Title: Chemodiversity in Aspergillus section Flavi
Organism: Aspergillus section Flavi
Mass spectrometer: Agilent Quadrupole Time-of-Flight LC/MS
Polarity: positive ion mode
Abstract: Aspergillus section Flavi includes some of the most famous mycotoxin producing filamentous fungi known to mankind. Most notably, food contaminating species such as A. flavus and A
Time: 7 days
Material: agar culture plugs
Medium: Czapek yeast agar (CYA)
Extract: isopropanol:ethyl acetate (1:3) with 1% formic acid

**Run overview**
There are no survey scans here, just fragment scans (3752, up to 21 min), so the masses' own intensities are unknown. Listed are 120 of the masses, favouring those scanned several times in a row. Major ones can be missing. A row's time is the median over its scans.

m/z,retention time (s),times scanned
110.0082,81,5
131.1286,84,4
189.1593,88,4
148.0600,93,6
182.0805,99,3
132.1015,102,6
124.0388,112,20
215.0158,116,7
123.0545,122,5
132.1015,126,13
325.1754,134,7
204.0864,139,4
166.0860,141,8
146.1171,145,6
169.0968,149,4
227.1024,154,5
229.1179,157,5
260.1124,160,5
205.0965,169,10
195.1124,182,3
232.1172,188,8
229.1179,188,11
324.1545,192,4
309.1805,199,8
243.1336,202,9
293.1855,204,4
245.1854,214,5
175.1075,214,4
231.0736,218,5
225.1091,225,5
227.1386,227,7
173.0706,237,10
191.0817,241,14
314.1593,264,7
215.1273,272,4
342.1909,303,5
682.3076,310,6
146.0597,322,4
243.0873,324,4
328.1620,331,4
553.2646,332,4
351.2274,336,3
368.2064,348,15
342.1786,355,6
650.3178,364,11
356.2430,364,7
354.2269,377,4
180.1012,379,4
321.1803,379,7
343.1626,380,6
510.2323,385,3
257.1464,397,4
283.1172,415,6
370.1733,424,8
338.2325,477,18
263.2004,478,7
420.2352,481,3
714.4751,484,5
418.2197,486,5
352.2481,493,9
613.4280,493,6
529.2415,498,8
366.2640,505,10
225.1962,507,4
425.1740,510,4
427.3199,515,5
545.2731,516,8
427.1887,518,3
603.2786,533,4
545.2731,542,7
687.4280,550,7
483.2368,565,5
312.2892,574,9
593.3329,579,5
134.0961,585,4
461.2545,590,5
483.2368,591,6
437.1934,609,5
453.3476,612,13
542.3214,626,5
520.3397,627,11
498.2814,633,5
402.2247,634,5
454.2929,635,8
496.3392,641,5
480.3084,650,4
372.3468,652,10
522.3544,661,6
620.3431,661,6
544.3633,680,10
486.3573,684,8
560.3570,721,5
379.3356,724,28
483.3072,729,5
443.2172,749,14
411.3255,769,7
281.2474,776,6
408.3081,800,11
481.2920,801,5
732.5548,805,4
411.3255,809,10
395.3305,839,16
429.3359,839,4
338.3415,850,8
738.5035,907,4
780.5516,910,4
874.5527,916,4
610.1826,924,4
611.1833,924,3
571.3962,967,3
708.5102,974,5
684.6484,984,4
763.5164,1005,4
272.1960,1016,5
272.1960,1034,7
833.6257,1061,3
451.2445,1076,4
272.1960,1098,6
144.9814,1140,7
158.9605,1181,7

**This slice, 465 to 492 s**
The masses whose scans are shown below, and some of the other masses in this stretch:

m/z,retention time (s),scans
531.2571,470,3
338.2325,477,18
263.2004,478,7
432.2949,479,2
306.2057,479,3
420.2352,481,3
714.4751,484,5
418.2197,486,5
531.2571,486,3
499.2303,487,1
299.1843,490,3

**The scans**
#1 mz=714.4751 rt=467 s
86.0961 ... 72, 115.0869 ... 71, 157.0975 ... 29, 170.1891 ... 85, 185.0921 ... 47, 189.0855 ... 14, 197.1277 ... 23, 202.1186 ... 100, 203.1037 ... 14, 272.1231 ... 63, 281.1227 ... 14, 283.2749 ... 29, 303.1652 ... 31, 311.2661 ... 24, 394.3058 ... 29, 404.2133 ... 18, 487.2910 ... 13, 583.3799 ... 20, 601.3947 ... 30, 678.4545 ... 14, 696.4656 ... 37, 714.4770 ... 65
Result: Precursor loses H2O to 696.4656, 2 H2O to 678.4545. Low-mass fragments fit 170.1891 C11H24N+, 115.0869 C5H11N2O+, 86.0961 C5H12N+. No confident formula. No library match.

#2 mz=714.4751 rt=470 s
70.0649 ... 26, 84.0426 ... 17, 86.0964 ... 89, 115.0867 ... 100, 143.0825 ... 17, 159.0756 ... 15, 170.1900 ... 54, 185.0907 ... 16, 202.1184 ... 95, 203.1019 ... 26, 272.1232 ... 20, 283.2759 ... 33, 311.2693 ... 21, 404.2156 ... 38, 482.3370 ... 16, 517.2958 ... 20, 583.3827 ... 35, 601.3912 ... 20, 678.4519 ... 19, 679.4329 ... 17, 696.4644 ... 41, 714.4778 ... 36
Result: Precursor loses H2O to 696.4644, 2 H2O to 678.4519. Low-mass fragments fit 170.1900 C11H24N+, 159.0756 C6H11N2O3+, 115.0867 C5H11N2O+, 86.0964 C5H12N+, 70.0649 C4H8N+. Ranked ion formulas (unconfirmed): C37H65N5NaO7+, score 0.12. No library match.

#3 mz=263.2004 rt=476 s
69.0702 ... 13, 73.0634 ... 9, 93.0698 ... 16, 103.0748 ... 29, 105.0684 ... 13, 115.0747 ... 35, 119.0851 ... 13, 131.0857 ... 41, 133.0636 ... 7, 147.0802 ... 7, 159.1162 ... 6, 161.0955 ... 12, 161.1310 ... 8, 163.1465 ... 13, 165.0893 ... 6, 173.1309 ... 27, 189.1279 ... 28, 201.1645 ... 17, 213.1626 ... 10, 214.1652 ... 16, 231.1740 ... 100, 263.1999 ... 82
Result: Ion formula C17H27O2+; adduct and structure open. Possibly formed in the source.
Annotated peaks: 69.0702 C5H9+; 93.0698 C7H9+; 103.0748 C5H11O2+; 115.0747 C6H11O2+; 119.0851 C9H11+; 131.0857 C10H11+; 133.0636 C9H9O+; 147.0802 C10H11O+; 159.1162 C12H15+; 161.0955 C11H13O+; 189.1279 C13H17O+ loss of C4H10O; 213.1626 C16H21+; 231.1740 C16H23O+ loss of CH4O; 263.1999 C17H27O2+ (precursor)

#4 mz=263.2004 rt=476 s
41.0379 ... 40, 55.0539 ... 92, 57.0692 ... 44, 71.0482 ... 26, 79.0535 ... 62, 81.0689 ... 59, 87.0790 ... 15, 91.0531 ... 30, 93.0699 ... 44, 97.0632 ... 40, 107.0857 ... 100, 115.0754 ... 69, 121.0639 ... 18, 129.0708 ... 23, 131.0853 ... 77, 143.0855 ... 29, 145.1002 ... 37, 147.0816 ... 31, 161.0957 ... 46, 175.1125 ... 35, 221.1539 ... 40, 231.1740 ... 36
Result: Ion formula C17H27O2+; adduct and structure open. Possibly formed in the source.
Annotated peaks: 41.0379 C3H5+; 55.0539 C4H7+; 57.0692 C4H9+; 71.0482 C4H7O+; 79.0535 C6H7+; 81.0689 C6H9+; 91.0531 C7H7+; 93.0699 C7H9+; 107.0857 C8H11+; 115.0754 C6H11O2+; 121.0639 C8H9O+; 131.0853 C10H11+; 143.0855 C11H11+; 145.1002 C11H13+; 161.0957 C11H13O+; 221.1539 C14H21O2+ loss of C3H6; 231.1740 C16H23O+ loss of CH4O

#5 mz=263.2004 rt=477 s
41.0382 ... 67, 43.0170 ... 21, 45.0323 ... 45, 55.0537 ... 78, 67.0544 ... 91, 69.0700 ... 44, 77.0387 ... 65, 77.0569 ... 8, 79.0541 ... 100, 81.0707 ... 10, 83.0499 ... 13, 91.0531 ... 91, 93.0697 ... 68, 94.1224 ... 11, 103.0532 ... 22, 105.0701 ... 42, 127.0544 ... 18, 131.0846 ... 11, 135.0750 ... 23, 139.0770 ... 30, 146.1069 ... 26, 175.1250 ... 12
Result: Ion formula C17H27O2+; adduct and structure open. Possibly formed in the source.
Annotated peaks: 41.0382 C3H5+; 43.0170 C2H3O+; 55.0537 C4H7+; 67.0544 C5H7+; 69.0700 C5H9+; 77.0387 C6H5+; 79.0541 C6H7+; 83.0499 C5H7O+; 91.0531 C7H7+; 93.0697 C7H9+; 103.0532 C8H7+; 105.0701 C8H9+; 127.0544 C10H7+; 131.0846 C10H11+

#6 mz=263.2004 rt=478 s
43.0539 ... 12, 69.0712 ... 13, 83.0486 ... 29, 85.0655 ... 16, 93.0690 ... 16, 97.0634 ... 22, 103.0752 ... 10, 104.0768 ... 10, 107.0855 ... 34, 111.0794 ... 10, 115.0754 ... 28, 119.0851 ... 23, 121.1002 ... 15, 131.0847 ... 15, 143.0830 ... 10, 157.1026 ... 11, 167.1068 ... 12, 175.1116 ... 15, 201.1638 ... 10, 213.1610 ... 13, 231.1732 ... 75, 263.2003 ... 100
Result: Ion formula C17H27O2+; adduct and structure open. Possibly formed in the source.
Annotated peaks: 43.0539 C3H7+; 83.0486 C5H7O+; 85.0655 C5H9O+; 93.0690 C7H9+; 103.0752 C5H11O2+; 107.0855 C8H11+; 111.0794 C7H11O+; 115.0754 C6H11O2+; 119.0851 C9H11+; 121.1002 C9H13+; 131.0847 C10H11+; 167.1068 C10H15O2+ loss of C7H12; 175.1116 C12H15O+ loss of C5H12O; 201.1638 C15H21+ loss of C2H6O2; 231.1732 C16H23O+ loss of CH4O; 263.2003 C17H27O2+ (precursor)

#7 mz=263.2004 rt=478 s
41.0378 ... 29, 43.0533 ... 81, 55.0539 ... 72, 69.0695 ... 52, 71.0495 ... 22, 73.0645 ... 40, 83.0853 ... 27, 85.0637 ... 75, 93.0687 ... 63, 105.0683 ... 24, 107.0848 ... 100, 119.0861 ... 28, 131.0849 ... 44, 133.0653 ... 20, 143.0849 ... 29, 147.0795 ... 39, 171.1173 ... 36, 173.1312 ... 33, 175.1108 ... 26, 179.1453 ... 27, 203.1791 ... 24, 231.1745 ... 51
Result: Ion formula C17H27O2+; adduct and structure open. Possibly formed in the source.
Annotated peaks: 41.0378 C3H5+; 43.0533 C3H7+; 55.0539 C4H7+; 69.0695 C5H9+; 71.0495 C4H7O+; 73.0645 C4H9O+; 83.0853 C6H11+; 85.0637 C5H9O+; 93.0687 C7H9+; 107.0848 C8H11+; 119.0861 C9H11+; 131.0849 C10H11+; 133.0653 C9H9O+; 143.0849 C11H11+; 147.0795 C10H11O+; 173.1312 C13H17+ loss of C4H10O2; 175.1108 C12H15O+ loss of C5H12O; 203.1791 C15H23+ loss of C2H4O2; 231.1745 C16H23O+ loss of CH4O

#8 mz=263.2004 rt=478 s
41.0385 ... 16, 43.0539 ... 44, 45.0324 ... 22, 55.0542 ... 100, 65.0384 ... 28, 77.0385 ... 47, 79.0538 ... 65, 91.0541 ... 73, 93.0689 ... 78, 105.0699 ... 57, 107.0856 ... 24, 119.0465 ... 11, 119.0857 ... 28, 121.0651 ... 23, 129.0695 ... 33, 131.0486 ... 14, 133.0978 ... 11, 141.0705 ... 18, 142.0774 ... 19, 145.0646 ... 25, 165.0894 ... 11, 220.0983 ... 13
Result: Ion formula C17H27O2+; adduct and structure open. Possibly formed in the source.
Annotated peaks: 41.0385 C3H5+; 43.0539 C3H7+; 45.0324 C2H5O+; 55.0542 C4H7+; 65.0384 C5H5+; 77.0385 C6H5+; 79.0538 C6H7+; 91.0541 C7H7+; 93.0689 C7H9+; 105.0699 C8H9+; 107.0856 C8H11+; 119.0857 C9H11+; 121.0651 C8H9O+; 129.0695 C10H9+; 131.0486 C9H7O+; 141.0705 C11H9+; 142.0774 C11H10+•

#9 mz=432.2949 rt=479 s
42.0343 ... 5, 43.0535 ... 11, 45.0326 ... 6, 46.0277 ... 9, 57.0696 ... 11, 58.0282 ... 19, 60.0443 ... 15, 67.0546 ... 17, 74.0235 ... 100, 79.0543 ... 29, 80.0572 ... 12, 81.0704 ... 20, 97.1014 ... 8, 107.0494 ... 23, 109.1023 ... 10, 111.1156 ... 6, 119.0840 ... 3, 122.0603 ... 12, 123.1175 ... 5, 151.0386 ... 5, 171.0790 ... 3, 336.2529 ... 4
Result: C22H42NO7+; most likely C22H41NO7 as [M+H]+. No structure assigned.
Annotated peaks: 42.0343 C2H4N+; 43.0535 C3H7+; 45.0326 C2H5O+; 46.0277 CH4NO+; 57.0696 C4H9+; 58.0282 C2H4NO+; 60.0443 C2H6NO+; 67.0546 C5H7+; 74.0235 C2H4NO2+; 79.0543 C6H7+; 81.0704 C6H9+; 97.1014 C7H13+; 107.0494 C7H7O+; 111.1156 C8H15+; 122.0603 C7H8NO+; 123.1175 C9H15+; 151.0386 C8H7O3+
Candidates for C22H41NO7 [M+H]+, with the chance of each: Sphingofungin C, CCCCCCC(O)CCCCCCC=CC(OC(C)=O)C(O)C(O)C(N)C(=O)O (0.18); 4-acetyloxy-2-amino-3,5,14-trihydroxyicos-6-enoic acid, CCCCCCC(O)CCCCCCC=CC(O)C(OC(C)=O)C(O)C(N)C(=O)O (0.06); something else (0.76)

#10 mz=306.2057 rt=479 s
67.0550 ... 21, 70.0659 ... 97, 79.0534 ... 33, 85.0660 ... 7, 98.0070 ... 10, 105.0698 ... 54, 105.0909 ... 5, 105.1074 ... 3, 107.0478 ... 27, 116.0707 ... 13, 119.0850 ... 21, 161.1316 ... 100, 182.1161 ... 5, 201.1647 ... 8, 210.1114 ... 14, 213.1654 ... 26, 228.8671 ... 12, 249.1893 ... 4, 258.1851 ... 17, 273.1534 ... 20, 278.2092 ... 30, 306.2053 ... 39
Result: Ion formula C18H28NO3+; adduct and structure open. Possibly formed in the source.
Annotated peaks: 67.0550 C5H7+; 70.0659 C4H8N+; 79.0534 C6H7+; 105.0698 C8H9+; 105.0909 C5H13O2+; 116.0707 C5H10NO2+; 119.0850 C9H11+; 161.1316 C12H17+; 182.1161 C10H16NO2+; 210.1114 C11H16NO3+ loss of C7H12; 258.1851 C17H24NO+ loss of CH4O2; 278.2092 C17H28NO2+ loss of CO; 306.2053 C18H28NO3+ (precursor)

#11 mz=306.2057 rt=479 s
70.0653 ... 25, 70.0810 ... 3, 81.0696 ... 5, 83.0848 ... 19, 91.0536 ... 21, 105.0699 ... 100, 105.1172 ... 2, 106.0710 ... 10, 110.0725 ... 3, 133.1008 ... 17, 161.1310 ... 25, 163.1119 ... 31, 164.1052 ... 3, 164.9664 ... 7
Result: Ion formula C18H28NO3+; adduct and structure open. Possibly formed in the source.
Annotated peaks: 70.0653 C4H8N+; 81.0696 C6H9+; 83.0848 C6H11+; 91.0536 C7H7+; 105.0699 C8H9+; 133.1008 C10H13+; 161.1310 C12H17+; 163.1119 C11H15O+

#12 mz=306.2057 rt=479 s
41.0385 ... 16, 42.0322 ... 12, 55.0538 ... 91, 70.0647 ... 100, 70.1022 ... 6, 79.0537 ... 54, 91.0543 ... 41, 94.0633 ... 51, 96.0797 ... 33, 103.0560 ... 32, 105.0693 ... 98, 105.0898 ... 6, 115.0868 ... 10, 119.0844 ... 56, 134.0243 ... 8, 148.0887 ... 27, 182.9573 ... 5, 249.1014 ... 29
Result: Ion formula C18H28NO3+; adduct and structure open. Possibly formed in the source.
Annotated peaks: 41.0385 C3H5+; 55.0538 C4H7+; 70.0647 C4H8N+; 79.0537 C6H7+; 91.0543 C7H7+; 96.0797 C6H10N+; 105.0693 C8H9+; 105.0898 C5H13O2+; 119.0844 C9H11+; 134.0243 C7H4NO2+; 148.0887 C10H12O+•

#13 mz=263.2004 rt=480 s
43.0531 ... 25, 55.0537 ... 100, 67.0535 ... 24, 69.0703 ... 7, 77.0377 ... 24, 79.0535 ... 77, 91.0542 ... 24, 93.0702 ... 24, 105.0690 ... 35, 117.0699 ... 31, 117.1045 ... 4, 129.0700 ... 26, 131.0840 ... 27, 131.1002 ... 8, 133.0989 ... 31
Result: Ion formula C17H27O2+; adduct and structure open. Possibly formed in the source.
Annotated peaks: 43.0531 C3H7+; 55.0537 C4H7+; 67.0535 C5H7+; 69.0703 C5H9+; 77.0377 C6H5+; 79.0535 C6H7+; 91.0542 C7H7+; 93.0702 C7H9+; 105.0690 C8H9+; 117.0699 C9H9+; 129.0700 C10H9+

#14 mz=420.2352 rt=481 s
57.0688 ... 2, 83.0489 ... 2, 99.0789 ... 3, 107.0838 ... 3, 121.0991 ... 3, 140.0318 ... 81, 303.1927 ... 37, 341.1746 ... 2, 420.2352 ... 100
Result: C21H35NNaO6+; most likely C21H35NO6 as [M+Na]+. No structure assigned. Class: Carboxylic acids and derivatives.
Annotated peaks: 140.0318 C4H7NNaO3+; 303.1927 C17H28NaO3+; 420.2352 C21H35NNaO6+ (precursor)

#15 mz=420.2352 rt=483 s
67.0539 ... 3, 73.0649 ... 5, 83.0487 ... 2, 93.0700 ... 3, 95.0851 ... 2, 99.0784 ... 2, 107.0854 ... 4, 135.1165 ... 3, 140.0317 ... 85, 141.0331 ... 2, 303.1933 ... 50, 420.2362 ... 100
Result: C21H35NNaO6+; most likely C21H35NO6 as [M+Na]+. No structure assigned. Class: Carboxylic acids and derivatives.
Annotated peaks: 73.0649 C4H9O+; 107.0854 C8H11+; 140.0317 C4H7NNaO3+; 420.2362 C21H35NNaO6+ (precursor)

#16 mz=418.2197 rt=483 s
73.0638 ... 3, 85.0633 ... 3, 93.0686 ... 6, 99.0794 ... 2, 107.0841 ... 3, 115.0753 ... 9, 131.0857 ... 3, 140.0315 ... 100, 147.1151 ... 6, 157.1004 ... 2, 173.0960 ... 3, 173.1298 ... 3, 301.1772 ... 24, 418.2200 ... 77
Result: C21H33NNaO6+; most likely C21H33NO6 as [M+Na]+. No structure assigned. Class: Carboxylic acids and derivatives.
Annotated peaks: 115.0753 C6H11O2+; 140.0315 C4H7NNaO3+; 301.1772 C17H26NaO3+; 418.2200 C21H33NNaO6+ (precursor)

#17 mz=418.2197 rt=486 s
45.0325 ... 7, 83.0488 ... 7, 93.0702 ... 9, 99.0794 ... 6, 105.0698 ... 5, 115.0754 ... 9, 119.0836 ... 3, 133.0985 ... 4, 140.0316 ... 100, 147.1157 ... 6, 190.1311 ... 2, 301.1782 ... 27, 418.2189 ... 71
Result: C21H33NNaO6+; most likely C21H33NO6 as [M+Na]+. No structure assigned. Class: Carboxylic acids and derivatives.
Annotated peaks: 45.0325 C2H5O+; 83.0488 C5H7O+; 93.0702 C7H9+; 99.0794 C6H11O+; 105.0698 C8H9+; 115.0754 C6H11O2+; 140.0316 C4H7NNaO3+; 147.1157 C11H15+; 418.2189 C21H33NNaO6+ (precursor)

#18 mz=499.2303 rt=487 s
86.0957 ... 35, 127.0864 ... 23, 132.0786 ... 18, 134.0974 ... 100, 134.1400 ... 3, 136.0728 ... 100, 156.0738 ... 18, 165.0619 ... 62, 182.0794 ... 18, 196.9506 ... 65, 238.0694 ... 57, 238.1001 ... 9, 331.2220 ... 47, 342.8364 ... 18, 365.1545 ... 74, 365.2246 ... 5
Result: Low-mass fragments fit 127.0864 C6H11N2O+, 86.0957 C5H12N+. No confident formula. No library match.

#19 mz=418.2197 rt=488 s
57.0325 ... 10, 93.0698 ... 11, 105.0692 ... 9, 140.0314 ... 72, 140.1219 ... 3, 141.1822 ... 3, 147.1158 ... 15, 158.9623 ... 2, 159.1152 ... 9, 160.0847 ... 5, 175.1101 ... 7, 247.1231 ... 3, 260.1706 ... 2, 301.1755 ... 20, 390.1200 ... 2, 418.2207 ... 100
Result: C21H33NNaO6+; most likely C21H33NO6 as [M+Na]+. No structure assigned. Class: Carboxylic acids and derivatives.
Annotated peaks: 57.0325 C3H5O+; 93.0698 C7H9+; 105.0692 C8H9+; 140.0314 C4H7NNaO3+; 147.1158 C11H15+; 301.1755 C17H26NaO3+; 418.2207 C21H33NNaO6+ (precursor)

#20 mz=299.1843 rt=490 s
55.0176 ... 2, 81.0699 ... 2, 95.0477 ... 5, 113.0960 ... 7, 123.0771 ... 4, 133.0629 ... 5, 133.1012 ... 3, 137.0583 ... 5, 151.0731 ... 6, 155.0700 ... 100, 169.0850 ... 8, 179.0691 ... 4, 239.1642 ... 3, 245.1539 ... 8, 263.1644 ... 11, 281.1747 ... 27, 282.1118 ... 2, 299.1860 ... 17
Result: C16H27O5+; most likely C16H26O5 as [M+H]+. No structure assigned.
Annotated peaks: 113.0960 C7H13O+; 155.0700 C8H11O3+; 169.0850 C9H13O3+; 245.1539 C16H21O2+ loss of 3 H2O; 263.1644 C16H23O3+ loss of 2 H2O; 281.1747 C16H25O4+ loss of H2O; 299.1860 C16H27O5+ (precursor)
Candidates for C16H26O5 [M+H]+, with the chance of each: Artemether, COC1OC2OC3(C)CCC4C(C)CCC(C1C)C24OO3 (0.18); Desacetyl-octanoylacetomycin, CCCCCCCC(=O)OC1OC(=O)C(C)(C(C)=O)C1C (0.15); CCCCCCC(O)C1CC(O)C2=C(O1)C(O)CCC2=O (0.04); something else (0.63)

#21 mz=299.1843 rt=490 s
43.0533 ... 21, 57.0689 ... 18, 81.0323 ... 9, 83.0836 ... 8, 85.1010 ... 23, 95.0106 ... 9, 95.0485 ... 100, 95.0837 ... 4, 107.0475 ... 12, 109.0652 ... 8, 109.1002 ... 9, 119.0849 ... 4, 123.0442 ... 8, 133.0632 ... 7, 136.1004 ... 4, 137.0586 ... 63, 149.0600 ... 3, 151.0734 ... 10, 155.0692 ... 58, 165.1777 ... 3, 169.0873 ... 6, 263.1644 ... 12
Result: Tentatively CCCCCCC(O)C1CC(O)C2=C(O1)C(O)CCC2=O or a related isomer (C16H26O5, [M+H]+).
Annotated peaks: 43.0533 C3H7+; 57.0689 C4H9+; 81.0323 C5H5O+; 85.1010 C6H13+; 95.0485 C6H7O+; 109.0652 C7H9O+; 109.1002 C8H13+; 123.0442 C7H7O2+; 137.0586 C8H9O2+; 155.0692 C8H11O3+; 263.1644 C16H23O3+ loss of 2 H2O
Candidates for C16H26O5 [M+H]+, with the chance of each: CCCCCCC(O)C1CC(O)C2=C(O1)C(O)CCC2=O (0.34); something else (0.66)

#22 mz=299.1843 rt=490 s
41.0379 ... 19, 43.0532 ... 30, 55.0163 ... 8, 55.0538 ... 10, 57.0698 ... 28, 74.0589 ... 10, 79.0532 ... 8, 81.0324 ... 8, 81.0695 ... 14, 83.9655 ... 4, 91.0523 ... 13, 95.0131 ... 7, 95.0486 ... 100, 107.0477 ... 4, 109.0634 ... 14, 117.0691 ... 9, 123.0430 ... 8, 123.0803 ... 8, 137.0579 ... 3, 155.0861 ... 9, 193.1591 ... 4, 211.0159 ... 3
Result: Ion formula probably C16H27O5+.
Annotated peaks: 41.0379 C3H5+; 43.0532 C3H7+; 55.0538 C4H7+; 57.0698 C4H9+; 79.0532 C6H7+; 81.0324 C5H5O+; 81.0695 C6H9+; 95.0131 C5H3O2+; 95.0486 C6H7O+; 117.0691 C9H9+; 123.0430 C7H7O2+; 123.0803 C8H11O+; 193.1591 C13H21O+
Candidates for C16H26O5 [M+H]+, with the chance of each: Dothideopyrone F, CCCCCCCCC(O)c1cc(OC)c(CO)c(=O)o1 (0.14); COC1C(=O)CCC2(CO2)C1(O)C1(C)OC1CCC(C)C (0.03); something else (0.83)

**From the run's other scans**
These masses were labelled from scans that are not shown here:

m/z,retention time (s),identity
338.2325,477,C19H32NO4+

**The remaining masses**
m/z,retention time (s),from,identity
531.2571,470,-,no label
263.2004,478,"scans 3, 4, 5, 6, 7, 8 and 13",C17H27O2+
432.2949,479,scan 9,probably C22H41NO7 [M+H]+
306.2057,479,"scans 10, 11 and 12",C18H28NO3+
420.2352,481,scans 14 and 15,probably C21H35NO6 [M+Na]+
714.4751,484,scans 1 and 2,no label
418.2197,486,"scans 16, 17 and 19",probably C21H33NO6 [M+Na]+
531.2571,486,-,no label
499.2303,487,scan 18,no label
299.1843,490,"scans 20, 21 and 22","tentatively CCCCCCC(O)C1CC(O)C2=C(O1)C(O)CCC2=O or an isomer, C16H26O5 [M+H]+"